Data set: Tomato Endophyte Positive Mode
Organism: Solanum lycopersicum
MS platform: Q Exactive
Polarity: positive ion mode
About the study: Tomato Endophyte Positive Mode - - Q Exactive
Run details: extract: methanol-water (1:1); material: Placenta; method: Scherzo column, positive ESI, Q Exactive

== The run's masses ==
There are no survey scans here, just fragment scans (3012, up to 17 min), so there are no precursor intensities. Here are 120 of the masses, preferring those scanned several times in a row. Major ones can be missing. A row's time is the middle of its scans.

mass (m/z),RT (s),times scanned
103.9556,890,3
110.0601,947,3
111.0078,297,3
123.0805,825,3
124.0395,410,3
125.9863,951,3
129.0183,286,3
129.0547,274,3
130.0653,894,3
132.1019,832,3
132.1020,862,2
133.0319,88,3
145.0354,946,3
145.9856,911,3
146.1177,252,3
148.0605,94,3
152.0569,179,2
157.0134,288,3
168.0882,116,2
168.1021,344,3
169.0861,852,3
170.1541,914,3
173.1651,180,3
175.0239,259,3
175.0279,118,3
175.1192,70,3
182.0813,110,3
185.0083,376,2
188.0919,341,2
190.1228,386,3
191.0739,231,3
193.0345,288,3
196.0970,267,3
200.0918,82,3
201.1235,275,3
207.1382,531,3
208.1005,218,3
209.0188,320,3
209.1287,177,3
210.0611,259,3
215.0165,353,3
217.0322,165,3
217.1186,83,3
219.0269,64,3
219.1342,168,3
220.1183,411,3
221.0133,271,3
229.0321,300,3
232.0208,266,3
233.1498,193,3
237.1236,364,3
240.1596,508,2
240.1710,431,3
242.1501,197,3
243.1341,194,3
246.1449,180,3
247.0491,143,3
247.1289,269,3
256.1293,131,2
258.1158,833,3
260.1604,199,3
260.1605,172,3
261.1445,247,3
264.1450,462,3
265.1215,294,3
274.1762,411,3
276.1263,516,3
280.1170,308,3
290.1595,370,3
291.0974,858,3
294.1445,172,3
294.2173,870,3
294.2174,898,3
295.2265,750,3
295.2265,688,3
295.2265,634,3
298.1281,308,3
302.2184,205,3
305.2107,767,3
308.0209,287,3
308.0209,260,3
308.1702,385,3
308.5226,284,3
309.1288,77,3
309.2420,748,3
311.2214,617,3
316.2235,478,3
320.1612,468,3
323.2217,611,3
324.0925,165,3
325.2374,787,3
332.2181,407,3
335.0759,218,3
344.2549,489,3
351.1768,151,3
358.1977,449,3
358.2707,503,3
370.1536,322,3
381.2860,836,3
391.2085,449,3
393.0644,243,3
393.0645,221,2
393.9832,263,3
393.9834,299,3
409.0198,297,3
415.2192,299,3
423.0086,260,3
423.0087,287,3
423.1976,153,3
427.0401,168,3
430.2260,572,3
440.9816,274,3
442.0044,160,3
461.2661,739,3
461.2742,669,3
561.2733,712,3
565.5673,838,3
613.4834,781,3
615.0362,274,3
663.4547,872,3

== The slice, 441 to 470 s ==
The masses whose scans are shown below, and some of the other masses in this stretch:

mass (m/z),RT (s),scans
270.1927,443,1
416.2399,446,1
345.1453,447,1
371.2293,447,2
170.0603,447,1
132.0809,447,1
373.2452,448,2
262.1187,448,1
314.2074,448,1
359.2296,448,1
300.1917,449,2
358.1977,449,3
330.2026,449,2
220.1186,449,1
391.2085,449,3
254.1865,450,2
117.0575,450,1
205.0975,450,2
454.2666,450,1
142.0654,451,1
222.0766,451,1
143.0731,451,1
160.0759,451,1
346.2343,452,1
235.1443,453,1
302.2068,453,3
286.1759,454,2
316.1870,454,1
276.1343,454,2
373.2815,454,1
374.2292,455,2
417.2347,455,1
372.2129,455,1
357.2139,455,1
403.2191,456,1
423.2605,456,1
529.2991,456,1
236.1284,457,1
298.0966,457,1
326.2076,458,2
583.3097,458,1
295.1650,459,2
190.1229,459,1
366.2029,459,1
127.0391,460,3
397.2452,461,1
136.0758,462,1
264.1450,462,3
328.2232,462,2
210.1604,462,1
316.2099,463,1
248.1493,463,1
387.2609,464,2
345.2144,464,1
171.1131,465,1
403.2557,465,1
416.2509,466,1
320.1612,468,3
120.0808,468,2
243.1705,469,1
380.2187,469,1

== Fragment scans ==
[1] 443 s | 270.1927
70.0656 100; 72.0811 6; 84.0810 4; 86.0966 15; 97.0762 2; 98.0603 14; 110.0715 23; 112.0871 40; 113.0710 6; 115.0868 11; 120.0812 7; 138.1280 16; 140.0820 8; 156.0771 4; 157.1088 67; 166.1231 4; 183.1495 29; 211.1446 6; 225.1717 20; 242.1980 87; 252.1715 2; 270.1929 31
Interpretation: Tentatively cyclo(L-Leu-Arg), CC(C)CC1NC(=O)C(CCCNC(=N)N)NC1=O or a related isomer (C12H23N5O2, [M+H]+). Estimated probability 0.53. Likely class: Carboxylic acids and derivatives.
Peak assignments:
- 270.1929 C12H24N5O2+ (precursor)
- 242.1980 C11H24N5O+ (loss of CO)
- 225.1717 C11H21N4O+ (loss of CH3NO)
- 211.1446 C11H19N2O2+ (loss of CH5N3)
- 183.1495 C10H19N2O+ (loss of C2H5N3O)
- 157.1088 C6H13N4O+
- 156.0771 C6H10N3O2+
- 140.0820 C6H10N3O+
- 138.1280 C9H16N+
- 120.0812 C8H10N+
- 115.0868 C5H11N2O+
- 113.0710 C5H9N2O+
- 112.0871 C5H10N3+
- 110.0715 C5H8N3+
- 98.0603 C5H8NO+
- 86.0966 C5H12N+
- 84.0810 C5H10N+
- 72.0811 C4H10N+
- 70.0656 C4H8N+

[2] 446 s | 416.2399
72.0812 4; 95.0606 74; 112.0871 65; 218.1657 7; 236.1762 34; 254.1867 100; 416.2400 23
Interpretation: Ion C19H34N3O7+, likely [M+H]+ of C19H33N3O7; structure open. Estimated probability 0.80.
Peak assignments:
- 416.2400 C19H34N3O7+ (precursor)
- 254.1867 C13H24N3O2+
- 236.1762 C13H22N3O+
- 218.1657 C13H20N3+
- 112.0871 C5H10N3+
- 95.0606 C5H7N2+
- 72.0812 C4H10N+

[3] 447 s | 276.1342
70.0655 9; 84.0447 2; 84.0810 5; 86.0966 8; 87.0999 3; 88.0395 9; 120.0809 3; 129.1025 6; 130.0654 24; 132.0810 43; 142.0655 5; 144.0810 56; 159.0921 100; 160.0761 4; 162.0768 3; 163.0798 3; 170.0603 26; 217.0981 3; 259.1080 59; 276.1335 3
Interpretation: [M+H]+ of C14H17N3O3; probably tryptophylalanine, CC(NC(=O)C(N)Cc1c[nH]c2ccccc12)C(=O)O or a near isomer. Estimated probability 0.74.
Peak assignments:
- 276.1335 C14H18N3O3+ (precursor)
- 259.1080 C14H15N2O3+ (loss of NH3)
- 170.0603 C11H8NO+
- 159.0921 C10H11N2+
- 144.0810 C10H10N+
- 142.0655 C10H8N+
- 132.0810 C9H10N+
- 130.0654 C9H8N+
- 129.1025 C6H13N2O+
- 88.0395 C3H6NO2+
- 86.0966 C5H12N+
- 84.0810 C5H10N+
- 70.0655 C4H8N+

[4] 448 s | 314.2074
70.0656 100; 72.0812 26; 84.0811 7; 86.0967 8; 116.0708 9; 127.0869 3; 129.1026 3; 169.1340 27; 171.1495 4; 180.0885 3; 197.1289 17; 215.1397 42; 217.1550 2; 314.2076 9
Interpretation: Ion C15H28N3O4+, likely [M+H]+ of C15H27N3O4; structure open. Estimated probability 0.99. Likely class: Carboxylic acids and derivatives.
Ranked candidates for C15H27N3O4 [M+H]+:
- 22% Val-Pro-Val, CC(C)C(N)C(=O)N1CCCC1C(=O)NC(C(=O)O)C(C)C
- 8% Pro-Val-Val, CC(C)C(NC(=O)C(NC(=O)C1CCCN1)C(C)C)C(=O)O
- 6% Val-Val-Pro, CC(C)C(N)C(=O)NC(C(=O)N1CCCC1C(=O)O)C(C)C
- 64% not listed
Peak assignments:
- 314.2076 C15H28N3O4+ (precursor)
- 215.1397 C10H19N2O3+ (loss of C5H9NO)
- 197.1289 C10H17N2O2+
- 169.1340 C9H17N2O+
- 116.0708 C5H10NO2+
- 86.0967 C5H12N+
- 84.0811 C5H10N+
- 72.0812 C4H10N+
- 70.0656 C4H8N+

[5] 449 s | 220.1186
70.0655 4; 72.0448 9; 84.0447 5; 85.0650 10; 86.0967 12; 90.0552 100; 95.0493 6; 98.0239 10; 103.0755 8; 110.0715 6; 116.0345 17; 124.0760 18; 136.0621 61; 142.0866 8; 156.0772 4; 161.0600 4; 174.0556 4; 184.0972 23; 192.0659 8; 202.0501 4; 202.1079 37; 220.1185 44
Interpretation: [M+H]+ of C9H17NO5; best candidate, uncertain: pantothenic acid, CC(C)(CO)C(O)C(=O)NCCC(=O)O. Estimated probability 0.53.
Ranked candidates for C9H17NO5 [M+H]+:
- 53% pantothenic acid, CC(C)(CO)C(O)C(=O)NCCC(=O)O
- 4% 3-[(2,4-dihydroxy-4-methylpentanoyl)amino]propanoic acid, CC(C)(O)CC(O)C(=O)NCCC(=O)O
- 43% not listed
Peak assignments:
- 220.1185 C9H18NO5+ (precursor)
- 202.1079 C9H16NO4+ (loss of H2O)
- 184.0972 C9H14NO3+ (loss of 2 H2O)
- 142.0866 C7H12NO2+ (loss of C2H6O3)
- 124.0760 C7H10NO+
- 116.0345 C4H6NO3+
- 103.0755 C5H11O2+
- 98.0239 C4H4NO2+
- 95.0493 C6H7O+
- 90.0552 C3H8NO2+
- 86.0967 C5H12N+
- 85.0650 C5H9O+
- 84.0447 C4H6NO+
- 72.0448 C3H6NO+
- 70.0655 C4H8N+

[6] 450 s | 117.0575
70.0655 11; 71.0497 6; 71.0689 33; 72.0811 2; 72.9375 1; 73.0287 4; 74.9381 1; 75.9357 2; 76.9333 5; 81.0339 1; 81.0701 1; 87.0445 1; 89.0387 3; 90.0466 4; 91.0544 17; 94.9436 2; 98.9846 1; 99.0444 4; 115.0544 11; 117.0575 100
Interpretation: Precursor loses HCN to 90.0466. Fragments with one fitting formula: 89.0387 C7H5+.

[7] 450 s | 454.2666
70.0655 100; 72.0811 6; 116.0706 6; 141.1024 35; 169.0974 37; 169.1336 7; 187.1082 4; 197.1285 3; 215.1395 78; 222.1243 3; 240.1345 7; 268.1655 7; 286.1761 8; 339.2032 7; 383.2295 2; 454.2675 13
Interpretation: [M+H]+ of C21H35N5O6; probably CC(N)C(=O)N1CCCC1C(=O)NC(C)C(=O)N1CCCC1C(=O)NC(C(=O)O)C(C)C or a near isomer. Estimated probability 0.75. Likely class: Polypeptides.
Peak assignments:
- 454.2675 C21H36N5O6+ (precursor)
- 339.2032 C16H27N4O4+
- 286.1761 C13H24N3O4+
- 268.1655 C13H22N3O3+
- 240.1345 C11H18N3O3+
- 215.1395 C10H19N2O3+
- 169.1336 C9H17N2O+
- 169.0974 C8H13N2O2+
- 141.1024 C7H13N2O+
- 116.0706 C5H10NO2+
- 72.0811 C4H10N+
- 70.0655 C4H8N+

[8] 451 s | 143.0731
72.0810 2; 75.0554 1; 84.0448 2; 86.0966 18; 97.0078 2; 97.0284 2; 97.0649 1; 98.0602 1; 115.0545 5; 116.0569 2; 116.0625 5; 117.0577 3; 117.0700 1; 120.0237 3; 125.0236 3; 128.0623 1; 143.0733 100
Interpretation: Precursor loses HCN to 116.0625. Fragments with one fitting formula: 115.0545 C9H7+.

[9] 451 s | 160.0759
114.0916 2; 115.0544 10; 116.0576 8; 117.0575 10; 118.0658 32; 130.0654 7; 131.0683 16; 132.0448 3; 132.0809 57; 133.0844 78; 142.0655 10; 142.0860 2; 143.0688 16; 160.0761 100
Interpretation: Ion C10H10NO+, likely [M+H]+ of C10H9NO; structure open. Estimated probability 0.73.
Peak assignments:
- 160.0761 C10H10NO+ (precursor)
- 142.0655 C10H8N+ (loss of H2O)
- 132.0809 C9H10N+ (loss of CO)
- 130.0654 C9H8N+ (loss of CH2O)
- 118.0658 C8H8N+ (loss of C2H2O)
- 117.0575 C8H7N+•
- 115.0544 C9H7+ (loss of CH3NO)

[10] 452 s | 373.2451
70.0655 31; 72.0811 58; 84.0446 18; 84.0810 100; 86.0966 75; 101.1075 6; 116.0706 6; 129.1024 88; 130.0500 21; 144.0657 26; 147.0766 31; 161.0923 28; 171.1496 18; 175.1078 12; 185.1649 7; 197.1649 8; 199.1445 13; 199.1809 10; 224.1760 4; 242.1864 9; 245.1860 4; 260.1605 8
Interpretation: Tentatively Ile-Ile-Gln, CCC(C)C(N)C(=O)NC(C(=O)NC(CCC(N)=O)C(=O)O)C(C)CC or a related isomer (C17H32N4O5, [M+H]+). Estimated probability 0.52.
Ranked candidates for C17H32N4O5 [M+H]+:
- 16% Ile-Ile-Gln, CCC(C)C(N)C(=O)NC(C(=O)NC(CCC(N)=O)C(=O)O)C(C)CC
- 5% Ile-Leu-Gln, CCC(C)C(N)C(=O)NC(CC(C)C)C(=O)NC(CCC(N)=O)C(=O)O
- 4% Leu-Ile-Gln, CCC(C)C(NC(=O)C(N)CC(C)C)C(=O)NC(CCC(N)=O)C(=O)O
- 4% Leu-Leu-Gln, CC(C)CC(N)C(=O)NC(CC(C)C)C(=O)NC(CCC(N)=O)C(=O)O
- 71% not listed
Peak assignments:
- 260.1605 C11H22N3O4+
- 245.1860 C12H25N2O3+
- 242.1864 C12H24N3O2+
- 199.1809 C11H23N2O+
- 199.1445 C10H19N2O2+
- 197.1649 C11H21N2O+
- 185.1649 C10H21N2O+
- 175.1078 C7H15N2O3+
- 171.1496 C9H19N2O+
- 161.0923 C6H13N2O3+
- 147.0766 C5H11N2O3+
- 144.0657 C6H10NO3+
- 130.0500 C5H8NO3+
- 129.1024 C6H13N2O+
- 116.0706 C5H10NO2+
- 101.1075 C5H13N2+
- 86.0966 C5H12N+
- 84.0810 C5H10N+
- 84.0446 C4H6NO+
- 72.0811 C4H10N+
- 70.0655 C4H8N+

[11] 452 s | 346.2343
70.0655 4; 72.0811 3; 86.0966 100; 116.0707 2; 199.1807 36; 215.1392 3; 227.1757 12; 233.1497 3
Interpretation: Tentatively Leu-Leu-Thr, CC(C)CC(N)C(=O)NC(CC(C)C)C(=O)NC(C(=O)O)C(C)O or a related isomer (C16H31N3O5, [M+H]+). Estimated probability 0.50. Likely class: Polypeptides.
Peak assignments:
- 227.1757 C12H23N2O2+
- 199.1807 C11H23N2O+
- 86.0966 C5H12N+
- 70.0655 C4H8N+

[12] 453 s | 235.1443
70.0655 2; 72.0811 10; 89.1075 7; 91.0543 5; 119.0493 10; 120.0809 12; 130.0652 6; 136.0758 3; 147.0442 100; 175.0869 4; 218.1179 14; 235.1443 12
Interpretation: [M+H]+ of C13H18N2O2; probably Coumaroyl putrescin, NCCCCNC(=O)C=Cc1ccc(O)cc1 or a near isomer. Estimated probability 0.82. Likely class: Cinnamic acids and derivatives.
Ranked candidates for C13H18N2O2 [M+H]+:
- 44% Coumaroyl putrescin, NCCCCNC(=O)C=Cc1ccc(O)cc1
- 56% not listed
Peak assignments:
- 235.1443 C13H19N2O2+ (precursor)
- 218.1179 C13H16NO2+ (loss of NH3)
- 147.0442 C9H7O2+ (loss of C4H12N2)
- 130.0652 C9H8N+
- 120.0809 C8H10N+
- 119.0493 C8H7O+
- 91.0543 C7H7+
- 89.1075 C4H13N2+
- 72.0811 C4H10N+

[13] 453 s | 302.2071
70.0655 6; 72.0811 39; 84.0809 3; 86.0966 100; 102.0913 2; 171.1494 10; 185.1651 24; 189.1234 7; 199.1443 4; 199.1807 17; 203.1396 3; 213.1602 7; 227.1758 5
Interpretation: Tentatively Ile-Val-Ala, CCC(C)C(N)C(=O)NC(C(=O)NC(C)C(=O)O)C(C)C or a related isomer (C14H27N3O4, [M+H]+). Estimated probability 0.51.
Ranked candidates for C14H27N3O4 [M+H]+:
- 14% Ile-Val-Ala, CCC(C)C(N)C(=O)NC(C(=O)NC(C)C(=O)O)C(C)C
- 4% Val-Ile-Ala, CCC(C)C(NC(=O)C(N)C(C)C)C(=O)NC(C)C(=O)O
- 3% Leu-Val-Ala, CC(C)CC(N)C(=O)NC(C(=O)NC(C)C(=O)O)C(C)C
- 79% not listed
Peak assignments:
- 227.1758 C12H23N2O2+ (loss of C2H5NO2)
- 213.1602 C11H21N2O2+ (loss of C3H7NO2)
- 199.1807 C11H23N2O+
- 189.1234 C8H17N2O3+
- 185.1651 C10H21N2O+
- 171.1494 C9H19N2O+
- 86.0966 C5H12N+
- 72.0811 C4H10N+
- 70.0655 C4H8N+

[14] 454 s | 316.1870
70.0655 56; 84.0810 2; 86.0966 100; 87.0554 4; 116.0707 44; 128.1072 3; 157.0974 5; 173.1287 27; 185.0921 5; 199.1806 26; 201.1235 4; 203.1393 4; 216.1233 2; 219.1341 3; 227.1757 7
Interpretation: Ion C14H26N3O5+, likely [M+H]+ of C14H25N3O5; structure open. Estimated probability 1.00. Likely class: Carboxylic acids and derivatives.
Ranked candidates for C14H25N3O5 [M+H]+:
- 17% Ser-Ile-Pro, CCC(C)C(NC(=O)C(N)CO)C(=O)N1CCCC1C(=O)O
- 5% Ser-Leu-Pro, CC(C)CC(NC(=O)C(N)CO)C(=O)N1CCCC1C(=O)O
- 5% Ile-Ser-Pro, CCC(C)C(N)C(=O)NC(CO)C(=O)N1CCCC1C(=O)O
- 73% not listed
Peak assignments:
- 227.1757 C12H23N2O2+ (loss of C2H3NO3)
- 203.1393 C9H19N2O3+
- 199.1806 C11H23N2O+
- 185.0921 C8H13N2O3+
- 173.1287 C8H17N2O2+
- 157.0974 C7H13N2O2+
- 116.0707 C5H10NO2+
- 87.0554 C3H7N2O+
- 86.0966 C5H12N+
- 70.0655 C4H8N+

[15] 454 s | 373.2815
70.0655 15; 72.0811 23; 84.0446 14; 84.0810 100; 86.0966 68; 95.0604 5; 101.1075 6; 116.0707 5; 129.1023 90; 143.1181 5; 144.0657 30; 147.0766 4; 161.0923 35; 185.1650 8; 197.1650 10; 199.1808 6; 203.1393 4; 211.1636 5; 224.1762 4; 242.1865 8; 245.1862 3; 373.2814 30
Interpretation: Tentatively Leu-Lys-Leu, CC(C)CC(N)C(=O)NC(CCCCN)C(=O)NC(CC(C)C)C(=O)O or a related isomer (C18H36N4O4, [M+H]+). Estimated probability 0.51.
Peak assignments:
- 373.2814 C18H37N4O4+ (precursor)
- 242.1865 C12H24N3O2+
- 224.1762 C12H22N3O+
- 203.1393 C9H19N2O3+
- 199.1808 C11H23N2O+
- 197.1650 C11H21N2O+
- 185.1650 C10H21N2O+
- 161.0923 C6H13N2O3+
- 144.0657 C6H10NO3+
- 143.1181 C7H15N2O+
- 129.1023 C6H13N2O+
- 116.0707 C5H10NO2+
- 101.1075 C5H13N2+
- 95.0604 C5H7N2+
- 86.0966 C5H12N+
- 84.0810 C5H10N+
- 84.0446 C4H6NO+
- 72.0811 C4H10N+
- 70.0655 C4H8N+

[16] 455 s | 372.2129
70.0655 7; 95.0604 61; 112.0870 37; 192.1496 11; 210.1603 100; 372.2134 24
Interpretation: Ion C17H30N3O6+, likely [M+H]+ of C17H29N3O6; structure open. Estimated probability 0.80.
Ranked candidates for C17H29N3O6 [M+H]+:
- 13% CCCCCC(=O)NCCc1cncn1C1OC(CO)C(O)C(O)C1O (in silico)
- 87% not listed
Peak assignments:
- 372.2134 C17H30N3O6+ (precursor)
- 210.1603 C11H20N3O+
- 192.1496 C11H18N3+
- 112.0870 C5H10N3+
- 95.0604 C5H7N2+
- 70.0655 C4H8N+

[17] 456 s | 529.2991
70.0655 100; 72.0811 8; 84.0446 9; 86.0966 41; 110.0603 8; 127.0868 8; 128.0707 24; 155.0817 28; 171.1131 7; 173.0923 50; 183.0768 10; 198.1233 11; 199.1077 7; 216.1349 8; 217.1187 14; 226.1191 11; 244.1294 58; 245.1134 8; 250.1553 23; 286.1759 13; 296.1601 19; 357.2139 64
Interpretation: Tentative composition C23H41N6O8+. This ion alone may not settle the call. Estimated probability 0.78.
Peak assignments:
- 357.2139 C16H29N4O5+
- 296.1601 C14H22N3O4+
- 286.1759 C13H24N3O4+
- 250.1553 C13H20N3O2+
- 245.1134 C10H17N2O5+
- 244.1294 C10H18N3O4+
- 226.1191 C10H16N3O3+
- 217.1187 C9H17N2O4+
- 216.1349 C9H18N3O3+
- 199.1077 C9H15N2O3+
- 198.1233 C9H16N3O2+
- 183.0768 C8H11N2O3+
- 173.0923 C7H13N2O3+
- 171.1131 C8H15N2O2+
- 155.0817 C7H11N2O2+
- 128.0707 C6H10NO2+
- 127.0868 C6H11N2O+
- 110.0603 C6H8NO+
- 86.0966 C5H12N+
- 84.0446 C4H6NO+
- 72.0811 C4H10N+
- 70.0655 C4H8N+

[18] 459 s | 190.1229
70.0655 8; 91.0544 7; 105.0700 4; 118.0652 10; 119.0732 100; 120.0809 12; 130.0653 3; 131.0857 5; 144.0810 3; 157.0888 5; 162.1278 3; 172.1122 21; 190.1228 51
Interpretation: Composition C12H16NO+; not identified further. Possibly formed in the source. Estimated probability 0.99.
Peak assignments:
- 190.1228 C12H16NO+ (precursor)
- 172.1122 C12H14N+ (loss of H2O)
- 131.0857 C10H11+ (loss of C2H5NO)
- 120.0809 C8H10N+ (loss of C4H6O)
- 119.0732 C8H9N+•
- 118.0652 C8H8N+ (loss of C4H8O)
- 91.0544 C7H7+ (loss of C5H9NO)
- 70.0655 C4H8N+

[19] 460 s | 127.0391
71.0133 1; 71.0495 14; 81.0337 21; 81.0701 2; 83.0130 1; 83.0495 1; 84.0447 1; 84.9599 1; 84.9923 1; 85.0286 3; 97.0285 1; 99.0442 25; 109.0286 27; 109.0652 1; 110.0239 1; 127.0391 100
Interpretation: Composition C6H7O3+; not identified further. Possibly formed in the source. Estimated probability 1.00.
Peak assignments:
- 127.0391 C6H7O3+ (precursor)
- 109.0286 C6H5O2+ (loss of H2O)
- 99.0442 C5H7O2+ (loss of CO)
- 85.0286 C4H5O2+ (loss of C2H2O)
- 84.9923 C3HO3+ (loss of C3H6)
- 81.0337 C5H5O+ (loss of CH2O2)
- 71.0495 C4H7O+ (loss of C2O2)

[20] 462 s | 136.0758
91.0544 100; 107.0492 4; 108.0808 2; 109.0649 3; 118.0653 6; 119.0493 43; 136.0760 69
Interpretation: Composition C8H10NO+; not identified further. Possibly formed in the source. Estimated probability 1.00.
Peak assignments:
- 136.0760 C8H10NO+ (precursor)
- 119.0493 C8H7O+ (loss of NH3)
- 118.0653 C8H8N+ (loss of H2O)
- 107.0492 C7H7O+ (loss of CH3N)
- 91.0544 C7H7+ (loss of CH3NO)

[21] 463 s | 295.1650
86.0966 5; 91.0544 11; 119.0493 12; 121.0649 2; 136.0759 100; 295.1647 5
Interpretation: H-Tyr-Leu-OH, CC(C)CC(NC(=O)C(N)Cc1ccc(O)cc1)C(=O)O or a close isomer (C15H22N2O4, [M+H]+). Estimated probability 0.95.
Ranked candidates for C15H22N2O4 [M+H]+:
- 40% H-Tyr-Leu-OH, CC(C)CC(NC(=O)C(N)Cc1ccc(O)cc1)C(=O)O
- 9% H-Tyr-Ile-OH, CCC(C)C(NC(=O)C(N)Cc1ccc(O)cc1)C(=O)O
- 51% not listed
Peak assignments:
- 295.1647 C15H23N2O4+ (precursor)
- 136.0759 C8H10NO+
- 119.0493 C8H7O+
- 91.0544 C7H7+
- 86.0966 C5H12N+

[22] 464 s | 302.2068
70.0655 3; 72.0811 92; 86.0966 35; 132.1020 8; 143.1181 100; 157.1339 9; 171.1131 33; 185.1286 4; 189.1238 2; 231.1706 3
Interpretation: Ion C14H28N3O4+, likely [M+H]+ of C14H27N3O4; structure open. Estimated probability 1.00.
Ranked candidates for C14H27N3O4 [M+H]+:
- 18% Ala-Val-Ile, CCC(C)C(NC(=O)C(NC(=O)C(C)N)C(C)C)C(=O)O
- 12% Ala-Val-Leu, CC(C)CC(NC(=O)C(NC(=O)C(C)N)C(C)C)C(=O)O
- 70% not listed
Peak assignments:
- 185.1286 C9H17N2O2+
- 171.1131 C8H15N2O2+
- 157.1339 C8H17N2O+
- 143.1181 C7H15N2O+
- 132.1020 C6H14NO2+
- 86.0966 C5H12N+
- 72.0811 C4H10N+

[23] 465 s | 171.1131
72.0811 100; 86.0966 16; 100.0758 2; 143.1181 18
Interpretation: Composition C8H15N2O2+; not identified further. This scan alone may not settle the call. Estimated probability 0.98.
Peak assignments:
- 143.1181 C7H15N2O+ (loss of CO)
- 86.0966 C5H12N+ (loss of C3H3NO2)
- 72.0811 C4H10N+ (loss of C4H5NO2)

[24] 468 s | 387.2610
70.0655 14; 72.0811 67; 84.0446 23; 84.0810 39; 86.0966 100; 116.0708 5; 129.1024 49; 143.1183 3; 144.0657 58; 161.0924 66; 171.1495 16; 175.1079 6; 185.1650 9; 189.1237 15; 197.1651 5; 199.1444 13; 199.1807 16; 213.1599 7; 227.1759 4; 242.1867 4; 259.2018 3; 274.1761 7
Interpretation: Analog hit: isoleucylisoleucyllysine | CCC(C)C(N)C(=O)NC(C(=O)NC(CCCCN)C(=O)O)C(C)CC | [M+H]+ | delta +13.9793 | +O -H2. 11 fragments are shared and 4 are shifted. So [M+H]+ of C18H34N4O5. Likely change: CH2 oxidized to a carbonyl. Treat the relationship as a lead only.
Peak assignments:
- 274.1761 C12H24N3O4+
- 242.1867 C12H24N3O2+
- 227.1759 C12H23N2O2+
- 213.1599 C11H21N2O2+
- 199.1807 C11H23N2O+
- 161.0924 C6H13N2O3+
- 144.0657 C6H10NO3+
- 129.1024 C6H13N2O+
- 116.0708 C5H10NO2+
- 86.0966 C5H12N+
- 84.0810 C5H10N+
- 84.0446 C4H6NO+
- 72.0811 C4H10N+
- 70.0655 C4H8N+

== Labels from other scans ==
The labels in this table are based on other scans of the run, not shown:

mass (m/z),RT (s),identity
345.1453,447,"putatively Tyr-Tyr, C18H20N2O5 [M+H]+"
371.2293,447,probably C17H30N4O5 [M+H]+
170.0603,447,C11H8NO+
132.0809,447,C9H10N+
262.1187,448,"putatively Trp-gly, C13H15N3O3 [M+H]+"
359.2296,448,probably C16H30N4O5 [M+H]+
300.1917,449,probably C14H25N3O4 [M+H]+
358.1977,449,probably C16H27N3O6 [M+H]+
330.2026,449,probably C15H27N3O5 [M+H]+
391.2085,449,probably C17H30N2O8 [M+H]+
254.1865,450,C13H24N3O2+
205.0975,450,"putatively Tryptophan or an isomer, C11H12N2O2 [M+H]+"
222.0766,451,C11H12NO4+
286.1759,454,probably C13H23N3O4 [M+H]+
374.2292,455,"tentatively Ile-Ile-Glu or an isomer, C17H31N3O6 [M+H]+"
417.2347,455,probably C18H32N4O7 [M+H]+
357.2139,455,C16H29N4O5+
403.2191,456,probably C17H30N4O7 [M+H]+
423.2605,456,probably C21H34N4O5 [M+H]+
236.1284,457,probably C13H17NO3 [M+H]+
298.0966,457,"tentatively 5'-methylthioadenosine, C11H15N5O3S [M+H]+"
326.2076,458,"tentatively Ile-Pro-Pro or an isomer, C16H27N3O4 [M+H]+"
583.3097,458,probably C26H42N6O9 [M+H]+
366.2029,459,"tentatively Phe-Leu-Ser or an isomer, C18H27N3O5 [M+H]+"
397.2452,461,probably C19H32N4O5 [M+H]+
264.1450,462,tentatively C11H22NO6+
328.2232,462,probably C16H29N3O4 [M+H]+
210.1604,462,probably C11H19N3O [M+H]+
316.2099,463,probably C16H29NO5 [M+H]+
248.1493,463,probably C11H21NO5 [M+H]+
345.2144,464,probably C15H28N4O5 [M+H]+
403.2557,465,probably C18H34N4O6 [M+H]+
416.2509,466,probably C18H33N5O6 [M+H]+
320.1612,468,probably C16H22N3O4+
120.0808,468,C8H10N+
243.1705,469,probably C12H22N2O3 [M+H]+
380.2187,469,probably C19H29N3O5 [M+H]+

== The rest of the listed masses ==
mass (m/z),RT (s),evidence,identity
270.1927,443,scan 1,"tentatively cyclo(L-Leu-Arg) or an isomer, C12H23N5O2 [M+H]+"
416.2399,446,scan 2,probably C19H33N3O7 [M+H]+
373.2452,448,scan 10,"tentatively Ile-Ile-Gln or an isomer, C17H32N4O5 [M+H]+"
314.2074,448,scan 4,probably C15H27N3O4 [M+H]+
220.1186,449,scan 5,"tentatively pantothenic acid, C9H17NO5 [M+H]+"
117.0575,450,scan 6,unknown
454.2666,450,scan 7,"likely CC(N)C(=O)N1CCCC1C(=O)NC(C)C(=O)N1CCCC1C(=O)NC(C(=O)O)C(C)C or an isomer, C21H35N5O6 [M+H]+"
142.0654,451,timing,probably [M+H-H2O]+ of the molecule that gives 160.0759 (C10H9NO)
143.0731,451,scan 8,unknown
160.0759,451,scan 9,probably C10H9NO [M+H]+
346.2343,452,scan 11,"tentatively Leu-Leu-Thr or an isomer, C16H31N3O5 [M+H]+"
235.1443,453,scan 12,"likely Coumaroyl putrescin or an isomer, C13H18N2O2 [M+H]+"
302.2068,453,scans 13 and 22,"tentatively Ile-Val-Ala or an isomer, C14H27N3O4 [M+H]+"
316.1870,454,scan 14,probably C14H25N3O5 [M+H]+
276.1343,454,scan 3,"likely tryptophylalanine or an isomer, C14H17N3O3 [M+H]+"
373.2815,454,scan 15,"tentatively Leu-Lys-Leu or an isomer, C18H36N4O4 [M+H]+"
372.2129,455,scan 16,probably C17H29N3O6 [M+H]+
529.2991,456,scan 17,tentatively C23H41N6O8+
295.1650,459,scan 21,"H-Tyr-Leu-OH or an isomer, C15H22N2O4 [M+H]+"
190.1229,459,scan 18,C12H16NO+
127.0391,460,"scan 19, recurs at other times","C6H7O3+ (perhaps background, or a peak's tail)"
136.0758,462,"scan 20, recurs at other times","C8H10NO+ (perhaps background, or a peak's tail)"
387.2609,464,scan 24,probably C18H34N4O5 [M+H]+
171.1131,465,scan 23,probably C8H15N2O2+

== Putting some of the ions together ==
- At 451 s, 2 masses probably come from one molecule, C10H9NO: 160.0759 [M+H]+ and 142.0654 [M+H-H2O]+.